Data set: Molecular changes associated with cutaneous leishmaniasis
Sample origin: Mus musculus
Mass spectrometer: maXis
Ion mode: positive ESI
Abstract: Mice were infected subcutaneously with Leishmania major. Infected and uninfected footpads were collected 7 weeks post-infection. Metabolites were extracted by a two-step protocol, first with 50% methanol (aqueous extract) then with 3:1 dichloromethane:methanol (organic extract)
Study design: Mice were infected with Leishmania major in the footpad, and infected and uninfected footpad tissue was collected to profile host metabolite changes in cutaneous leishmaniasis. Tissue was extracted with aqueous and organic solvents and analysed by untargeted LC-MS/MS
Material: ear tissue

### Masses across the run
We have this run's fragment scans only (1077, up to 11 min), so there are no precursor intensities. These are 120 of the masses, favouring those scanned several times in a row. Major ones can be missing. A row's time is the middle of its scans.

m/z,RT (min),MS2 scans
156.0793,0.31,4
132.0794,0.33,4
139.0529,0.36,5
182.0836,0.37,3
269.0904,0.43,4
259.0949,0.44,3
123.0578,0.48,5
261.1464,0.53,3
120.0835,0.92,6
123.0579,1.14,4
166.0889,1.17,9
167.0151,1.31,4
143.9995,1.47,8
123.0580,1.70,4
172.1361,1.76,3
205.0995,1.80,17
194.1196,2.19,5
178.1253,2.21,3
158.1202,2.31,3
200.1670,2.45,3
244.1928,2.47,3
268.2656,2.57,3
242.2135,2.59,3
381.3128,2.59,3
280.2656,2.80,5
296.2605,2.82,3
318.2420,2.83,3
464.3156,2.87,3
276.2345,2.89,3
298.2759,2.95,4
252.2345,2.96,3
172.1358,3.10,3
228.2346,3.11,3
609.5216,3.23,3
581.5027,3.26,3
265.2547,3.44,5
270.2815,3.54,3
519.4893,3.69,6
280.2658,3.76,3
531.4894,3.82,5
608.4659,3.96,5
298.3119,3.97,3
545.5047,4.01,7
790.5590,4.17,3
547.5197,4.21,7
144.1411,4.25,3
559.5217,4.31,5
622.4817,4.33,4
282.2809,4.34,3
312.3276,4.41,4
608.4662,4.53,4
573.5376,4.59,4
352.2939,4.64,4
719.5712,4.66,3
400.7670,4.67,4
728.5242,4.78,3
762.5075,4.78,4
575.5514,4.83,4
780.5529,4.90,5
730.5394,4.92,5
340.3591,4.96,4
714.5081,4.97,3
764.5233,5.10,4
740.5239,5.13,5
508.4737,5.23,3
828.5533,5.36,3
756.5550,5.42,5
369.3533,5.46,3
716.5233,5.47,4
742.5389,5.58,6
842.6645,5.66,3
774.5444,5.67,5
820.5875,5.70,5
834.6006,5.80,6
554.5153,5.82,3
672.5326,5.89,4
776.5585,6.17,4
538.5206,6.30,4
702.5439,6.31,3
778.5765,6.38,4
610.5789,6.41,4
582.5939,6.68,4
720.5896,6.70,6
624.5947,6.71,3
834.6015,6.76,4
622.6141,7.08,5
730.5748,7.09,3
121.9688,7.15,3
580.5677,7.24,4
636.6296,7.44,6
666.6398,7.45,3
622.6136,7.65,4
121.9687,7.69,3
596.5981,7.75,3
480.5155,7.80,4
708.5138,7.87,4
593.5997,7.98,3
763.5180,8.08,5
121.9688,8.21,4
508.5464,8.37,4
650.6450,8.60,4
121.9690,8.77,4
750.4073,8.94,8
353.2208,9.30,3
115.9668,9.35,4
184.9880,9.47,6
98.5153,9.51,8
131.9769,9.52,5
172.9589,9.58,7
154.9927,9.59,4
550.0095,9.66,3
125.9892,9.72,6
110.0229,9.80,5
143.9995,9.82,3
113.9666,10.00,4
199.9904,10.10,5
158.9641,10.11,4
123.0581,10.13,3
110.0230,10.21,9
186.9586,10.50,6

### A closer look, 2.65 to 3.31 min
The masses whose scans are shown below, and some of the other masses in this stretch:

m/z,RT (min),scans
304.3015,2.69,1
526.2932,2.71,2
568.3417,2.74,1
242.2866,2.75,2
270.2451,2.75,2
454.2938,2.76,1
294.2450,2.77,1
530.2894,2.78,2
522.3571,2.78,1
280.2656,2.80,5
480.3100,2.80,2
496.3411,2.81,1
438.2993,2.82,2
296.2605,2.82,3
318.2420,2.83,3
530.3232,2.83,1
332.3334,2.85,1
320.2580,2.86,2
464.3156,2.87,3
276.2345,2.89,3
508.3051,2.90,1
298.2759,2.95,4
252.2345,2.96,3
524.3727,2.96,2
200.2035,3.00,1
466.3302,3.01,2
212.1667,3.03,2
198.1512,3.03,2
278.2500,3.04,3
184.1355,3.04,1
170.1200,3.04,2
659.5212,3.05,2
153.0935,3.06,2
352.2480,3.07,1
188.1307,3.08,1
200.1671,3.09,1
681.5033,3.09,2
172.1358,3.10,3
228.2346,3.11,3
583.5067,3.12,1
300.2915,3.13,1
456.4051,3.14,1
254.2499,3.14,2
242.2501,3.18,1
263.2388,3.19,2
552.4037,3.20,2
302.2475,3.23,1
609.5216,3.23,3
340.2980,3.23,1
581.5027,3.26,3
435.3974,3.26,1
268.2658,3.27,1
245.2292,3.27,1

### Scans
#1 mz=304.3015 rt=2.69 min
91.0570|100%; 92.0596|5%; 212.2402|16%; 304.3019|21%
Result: Ion formula probably C21H38N+. This scan alone may not settle the call. Much of the strong signal is not assigned to this ion.

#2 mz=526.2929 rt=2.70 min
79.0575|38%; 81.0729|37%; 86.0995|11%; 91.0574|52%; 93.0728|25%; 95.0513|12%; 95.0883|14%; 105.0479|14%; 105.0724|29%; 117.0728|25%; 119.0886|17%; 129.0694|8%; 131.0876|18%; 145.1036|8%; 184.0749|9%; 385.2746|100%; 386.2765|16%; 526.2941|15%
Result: Level 4: C27H45NO7P+.
Fragment ions: 129.0694 = C10H9+ | 385.2746 = C25H37O3+ | 526.2941 = C27H45NO7P+ precursor

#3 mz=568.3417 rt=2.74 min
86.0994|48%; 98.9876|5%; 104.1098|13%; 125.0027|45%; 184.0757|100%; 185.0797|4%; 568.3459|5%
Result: Lipid LPC 22:6 (C30H50NO7P, [M+H]+), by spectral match. Compound class: lysophosphatidylcholine.
Fragment ions: 184.0757 = C12H10NO+ | 568.3459 = C30H51NO7P+ precursor

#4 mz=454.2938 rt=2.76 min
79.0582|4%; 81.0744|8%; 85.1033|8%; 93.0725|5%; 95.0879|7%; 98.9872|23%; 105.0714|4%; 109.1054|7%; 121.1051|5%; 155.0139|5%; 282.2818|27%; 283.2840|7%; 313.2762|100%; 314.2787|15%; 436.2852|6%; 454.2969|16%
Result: lysophosphatidylethanolamine; LPE 16:0; C21H44NO7P; [M+H]+.
Fragment ions: 105.0714 = C8H9+ | 282.2818 = C18H36NO+ | 313.2762 = C19H37O3+ | 436.2852 = C21H43NO6P+ (loss of H2O) | 454.2969 = C21H45NO7P+ precursor

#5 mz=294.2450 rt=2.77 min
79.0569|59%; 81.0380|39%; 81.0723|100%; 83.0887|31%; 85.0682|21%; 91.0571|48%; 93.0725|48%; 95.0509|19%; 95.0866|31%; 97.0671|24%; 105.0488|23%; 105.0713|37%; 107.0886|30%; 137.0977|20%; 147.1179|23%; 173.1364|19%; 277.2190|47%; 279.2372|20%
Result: Ion formula probably C18H32NO2+. This scan alone may not settle the call. Much of the strong signal is not assigned to this ion.

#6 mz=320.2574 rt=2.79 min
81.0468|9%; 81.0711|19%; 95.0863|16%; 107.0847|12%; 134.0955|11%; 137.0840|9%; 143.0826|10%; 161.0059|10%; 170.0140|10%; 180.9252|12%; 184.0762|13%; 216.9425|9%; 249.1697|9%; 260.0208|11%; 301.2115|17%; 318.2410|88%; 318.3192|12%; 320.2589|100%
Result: Ion formula probably C20H34NO2+.

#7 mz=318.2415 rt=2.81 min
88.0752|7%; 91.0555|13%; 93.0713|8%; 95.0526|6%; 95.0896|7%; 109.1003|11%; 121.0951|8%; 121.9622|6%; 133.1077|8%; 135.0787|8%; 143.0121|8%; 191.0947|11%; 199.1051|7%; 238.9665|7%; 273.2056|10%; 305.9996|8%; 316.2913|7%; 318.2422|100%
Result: Ion formula probably C20H32NO2+.

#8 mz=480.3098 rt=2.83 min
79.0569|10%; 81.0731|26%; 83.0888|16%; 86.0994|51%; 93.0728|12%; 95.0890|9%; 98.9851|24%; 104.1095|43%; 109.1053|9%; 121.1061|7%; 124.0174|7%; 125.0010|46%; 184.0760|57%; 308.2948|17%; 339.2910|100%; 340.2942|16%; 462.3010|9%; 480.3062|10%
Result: Ion formula C23H47NO7P+; adduct and structure open. This scan alone may not settle the call.
Fragment ions: 98.9851 = H4O4P+ | 125.0010 = C2H6O4P+ | 184.0760 = C12H10NO+ | 308.2948 = C20H38NO+ | 339.2910 = C21H39O3+ | 462.3010 = C23H45NO6P+ (loss of H2O) | 480.3062 = C23H47NO7P+ precursor

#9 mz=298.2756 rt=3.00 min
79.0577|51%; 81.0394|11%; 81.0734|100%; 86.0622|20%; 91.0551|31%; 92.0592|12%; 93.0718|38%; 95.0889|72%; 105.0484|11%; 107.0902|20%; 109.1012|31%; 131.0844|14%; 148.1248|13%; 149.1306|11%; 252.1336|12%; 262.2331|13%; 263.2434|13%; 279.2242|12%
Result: Ion formula C18H36NO2+; adduct and structure open. Much of the strong signal is not assigned to this ion.

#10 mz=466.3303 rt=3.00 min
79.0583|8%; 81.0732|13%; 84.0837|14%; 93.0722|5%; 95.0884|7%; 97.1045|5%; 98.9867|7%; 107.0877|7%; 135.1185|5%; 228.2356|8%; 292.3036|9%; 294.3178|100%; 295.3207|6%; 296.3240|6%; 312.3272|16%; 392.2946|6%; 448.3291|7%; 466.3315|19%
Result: A weak lead: LPE O-18:1, C23H48NO6P, [M+H]+.
Fragment ions: 135.1185 = C10H15+ | 294.3178 = C20H40N+ | 312.3272 = C20H42NO+ | 392.2946 = C20H43NO4P+ (loss of C3H6O2) | 466.3315 = C23H49NO6P+ precursor

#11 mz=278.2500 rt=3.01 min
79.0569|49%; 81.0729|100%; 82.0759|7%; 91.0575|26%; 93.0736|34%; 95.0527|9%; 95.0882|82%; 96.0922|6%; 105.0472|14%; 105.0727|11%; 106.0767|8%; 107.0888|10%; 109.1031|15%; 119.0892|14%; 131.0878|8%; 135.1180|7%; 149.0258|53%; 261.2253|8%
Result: Ion formula C18H32NO+; adduct and structure open. This scan alone may not settle the call. Much of the strong signal is not assigned to this ion.

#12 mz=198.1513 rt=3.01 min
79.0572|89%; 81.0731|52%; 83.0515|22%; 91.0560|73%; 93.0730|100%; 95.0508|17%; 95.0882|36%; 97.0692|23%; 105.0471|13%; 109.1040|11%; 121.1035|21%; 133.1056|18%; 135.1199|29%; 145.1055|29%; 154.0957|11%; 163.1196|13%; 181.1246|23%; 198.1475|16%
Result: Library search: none. Formula: undetermined. Mass differences fit NH3 to 181.1246. By mass alone: 95.0508 C6H7O+.

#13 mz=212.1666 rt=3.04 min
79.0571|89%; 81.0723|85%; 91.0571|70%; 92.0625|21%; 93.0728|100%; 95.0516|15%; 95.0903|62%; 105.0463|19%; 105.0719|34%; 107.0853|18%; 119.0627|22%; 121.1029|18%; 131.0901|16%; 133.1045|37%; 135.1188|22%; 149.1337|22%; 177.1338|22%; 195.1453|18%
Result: Ion formula probably C12H22NO2+. This scan alone may not settle the call. Much of the strong signal is not assigned to this ion.

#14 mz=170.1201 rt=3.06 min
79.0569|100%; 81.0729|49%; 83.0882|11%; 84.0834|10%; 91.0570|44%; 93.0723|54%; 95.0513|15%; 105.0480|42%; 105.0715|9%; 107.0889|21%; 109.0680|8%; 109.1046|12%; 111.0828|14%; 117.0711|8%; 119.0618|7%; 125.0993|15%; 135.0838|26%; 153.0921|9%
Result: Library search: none. Formula: undetermined. Mass differences fit H2O + NH3 to 135.0838, CH3NO to 125.0993, C3H9NO2 to 79.0569.

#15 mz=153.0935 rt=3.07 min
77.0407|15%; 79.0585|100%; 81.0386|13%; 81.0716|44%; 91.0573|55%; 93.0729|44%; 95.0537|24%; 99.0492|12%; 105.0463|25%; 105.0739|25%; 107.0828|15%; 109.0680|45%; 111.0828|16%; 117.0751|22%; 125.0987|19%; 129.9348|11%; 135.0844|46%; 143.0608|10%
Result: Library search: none. Formula: undetermined. Mass differences fit CO to 125.0987, C2H2O to 111.0828, C2H4O2 to 93.0729. By mass alone: 81.0716 C6H9+.

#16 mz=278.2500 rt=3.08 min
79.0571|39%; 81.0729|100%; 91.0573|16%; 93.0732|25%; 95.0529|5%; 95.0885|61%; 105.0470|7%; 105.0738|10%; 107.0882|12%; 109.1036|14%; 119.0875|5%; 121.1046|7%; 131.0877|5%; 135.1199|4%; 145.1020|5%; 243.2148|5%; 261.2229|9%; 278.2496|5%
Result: Ion formula C18H32NO+; adduct and structure open. Much of the strong signal is not assigned to this ion.

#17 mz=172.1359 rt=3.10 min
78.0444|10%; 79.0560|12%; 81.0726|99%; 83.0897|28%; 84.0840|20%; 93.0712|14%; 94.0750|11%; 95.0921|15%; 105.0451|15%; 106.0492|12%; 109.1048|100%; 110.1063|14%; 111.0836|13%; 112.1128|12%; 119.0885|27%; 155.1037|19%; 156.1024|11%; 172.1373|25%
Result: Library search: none. Formula: undetermined. Mass differences fit C3H9NO2 to 81.0726. By mass alone: 112.1128 C7H14N+.

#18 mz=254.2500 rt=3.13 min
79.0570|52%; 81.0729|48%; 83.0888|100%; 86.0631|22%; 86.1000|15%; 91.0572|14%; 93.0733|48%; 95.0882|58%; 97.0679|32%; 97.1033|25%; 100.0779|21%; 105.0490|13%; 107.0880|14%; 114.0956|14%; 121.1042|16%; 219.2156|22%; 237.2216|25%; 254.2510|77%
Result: Ion formula C16H32NO+; adduct and structure open. Much of the strong signal is not assigned to this ion.

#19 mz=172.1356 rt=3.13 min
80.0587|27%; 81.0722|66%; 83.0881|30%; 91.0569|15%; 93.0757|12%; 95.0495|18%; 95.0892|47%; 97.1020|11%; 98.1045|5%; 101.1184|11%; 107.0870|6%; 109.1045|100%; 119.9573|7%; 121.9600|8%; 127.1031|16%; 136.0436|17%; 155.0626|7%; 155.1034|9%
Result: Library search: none. Formula: undetermined. Mass differences fit C3H9NO2 to 81.0722. By mass alone: 97.1020 C7H13+.

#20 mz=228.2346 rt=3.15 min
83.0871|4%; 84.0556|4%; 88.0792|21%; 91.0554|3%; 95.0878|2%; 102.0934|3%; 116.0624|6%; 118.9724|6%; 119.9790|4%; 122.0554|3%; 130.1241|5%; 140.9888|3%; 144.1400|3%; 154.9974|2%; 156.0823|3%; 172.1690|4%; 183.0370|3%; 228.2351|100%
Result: Ion formula probably C14H30NO+. This scan alone may not settle the call.

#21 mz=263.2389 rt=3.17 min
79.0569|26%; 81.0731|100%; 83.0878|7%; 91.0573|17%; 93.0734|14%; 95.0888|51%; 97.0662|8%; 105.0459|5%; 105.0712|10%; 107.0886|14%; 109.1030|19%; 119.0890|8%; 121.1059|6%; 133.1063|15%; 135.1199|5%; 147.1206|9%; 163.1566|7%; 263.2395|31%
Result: Ion formula C18H31O+; adduct and structure open. Much of the strong signal is not assigned to this ion.

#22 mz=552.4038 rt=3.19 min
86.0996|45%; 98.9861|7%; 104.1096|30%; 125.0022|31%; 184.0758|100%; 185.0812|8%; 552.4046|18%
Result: Likely formula C28H58NO7P ([M+H]+, ion C28H59NO7P+). Likely class: Glycerophospholipids.
Fragment ions: 184.0758 = C12H10NO+ | 552.4046 = C28H59NO7P+ precursor

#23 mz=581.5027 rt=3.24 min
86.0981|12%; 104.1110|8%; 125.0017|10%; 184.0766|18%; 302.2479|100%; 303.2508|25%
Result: Ion formula C36H66N2NaO2+; adduct and structure open.
Fragment ions: 86.0981 = C5H12N+

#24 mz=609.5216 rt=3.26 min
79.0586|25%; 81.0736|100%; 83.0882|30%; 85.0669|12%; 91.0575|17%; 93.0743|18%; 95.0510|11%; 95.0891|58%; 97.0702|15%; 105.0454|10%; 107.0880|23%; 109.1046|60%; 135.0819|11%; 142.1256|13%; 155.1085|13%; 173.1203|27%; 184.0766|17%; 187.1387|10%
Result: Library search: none. Formula: undetermined. By mass alone: 155.1085 C9H15O2+.

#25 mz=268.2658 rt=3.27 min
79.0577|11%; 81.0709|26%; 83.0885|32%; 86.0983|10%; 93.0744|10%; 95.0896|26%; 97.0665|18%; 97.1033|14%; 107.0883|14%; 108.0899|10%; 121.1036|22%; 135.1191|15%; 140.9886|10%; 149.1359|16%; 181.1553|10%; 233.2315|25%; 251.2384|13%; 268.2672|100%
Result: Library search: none. Formula: undetermined. Mass differences fit NH3 to 251.2384. By mass alone: 97.0665 C6H9O+, 81.0709 C6H9+.

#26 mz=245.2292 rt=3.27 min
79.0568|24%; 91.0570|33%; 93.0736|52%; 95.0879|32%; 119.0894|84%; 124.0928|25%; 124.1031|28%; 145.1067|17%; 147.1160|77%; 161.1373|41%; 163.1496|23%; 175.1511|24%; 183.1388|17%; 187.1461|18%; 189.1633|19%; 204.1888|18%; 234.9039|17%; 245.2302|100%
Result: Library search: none. Formula: undetermined. By mass alone: 163.1496 C12H19+.

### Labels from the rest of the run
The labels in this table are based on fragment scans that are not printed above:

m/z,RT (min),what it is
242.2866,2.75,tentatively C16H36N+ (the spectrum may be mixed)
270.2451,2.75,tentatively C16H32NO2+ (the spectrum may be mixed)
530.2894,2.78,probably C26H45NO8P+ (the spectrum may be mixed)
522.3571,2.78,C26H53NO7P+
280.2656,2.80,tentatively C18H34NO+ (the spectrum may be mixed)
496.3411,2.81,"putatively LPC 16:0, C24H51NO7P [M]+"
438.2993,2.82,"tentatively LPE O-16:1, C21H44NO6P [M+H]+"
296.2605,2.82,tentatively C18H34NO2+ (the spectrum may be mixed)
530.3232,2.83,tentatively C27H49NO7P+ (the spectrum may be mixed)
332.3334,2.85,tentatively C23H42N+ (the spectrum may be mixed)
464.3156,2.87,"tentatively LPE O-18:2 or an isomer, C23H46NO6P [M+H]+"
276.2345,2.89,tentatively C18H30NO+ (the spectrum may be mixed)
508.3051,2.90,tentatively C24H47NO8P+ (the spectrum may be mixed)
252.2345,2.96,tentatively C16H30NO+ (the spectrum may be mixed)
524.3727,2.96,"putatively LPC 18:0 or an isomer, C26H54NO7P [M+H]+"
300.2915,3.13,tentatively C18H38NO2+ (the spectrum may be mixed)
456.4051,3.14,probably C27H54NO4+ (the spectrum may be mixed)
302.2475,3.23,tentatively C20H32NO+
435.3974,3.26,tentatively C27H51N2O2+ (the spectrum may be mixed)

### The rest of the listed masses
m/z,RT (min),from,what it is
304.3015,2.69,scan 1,tentatively C21H38N+ (the spectrum may be mixed)
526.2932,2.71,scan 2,C27H45NO7P+
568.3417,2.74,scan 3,"putatively LPC 22:6, C30H50NO7P [M+H]+"
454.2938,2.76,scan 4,"LPE 16:0, C21H44NO7P [M+H]+"
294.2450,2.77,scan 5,tentatively C18H32NO2+ (the spectrum may be mixed)
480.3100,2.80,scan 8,probably C23H47NO7P+
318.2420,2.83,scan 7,tentatively C20H32NO2+
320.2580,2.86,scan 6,tentatively C20H34NO2+
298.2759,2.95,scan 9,probably C18H36NO2+ (the spectrum may be mixed)
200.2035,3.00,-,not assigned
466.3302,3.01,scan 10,"tentatively LPE O-18:1, C23H48NO6P [M+H]+"
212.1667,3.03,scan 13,tentatively C12H22NO2+ (the spectrum may be mixed)
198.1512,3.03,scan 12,not assigned
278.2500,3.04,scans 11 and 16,probably C18H32NO+ (the spectrum may be mixed)
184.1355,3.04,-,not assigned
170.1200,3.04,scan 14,not assigned
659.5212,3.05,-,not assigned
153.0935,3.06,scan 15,not assigned
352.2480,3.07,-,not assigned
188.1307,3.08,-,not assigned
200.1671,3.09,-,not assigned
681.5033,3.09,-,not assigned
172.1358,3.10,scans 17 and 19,not assigned
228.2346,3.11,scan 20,tentatively C14H30NO+
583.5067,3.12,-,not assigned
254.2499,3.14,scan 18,probably C16H32NO+ (the spectrum may be mixed)
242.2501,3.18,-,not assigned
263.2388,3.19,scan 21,probably C18H31O+ (the spectrum may be mixed)
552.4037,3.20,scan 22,probably C28H58NO7P [M+H]+
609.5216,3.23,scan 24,not assigned
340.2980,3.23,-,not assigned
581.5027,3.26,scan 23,C36H66N2NaO2+
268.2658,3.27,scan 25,not assigned
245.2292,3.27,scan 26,not assigned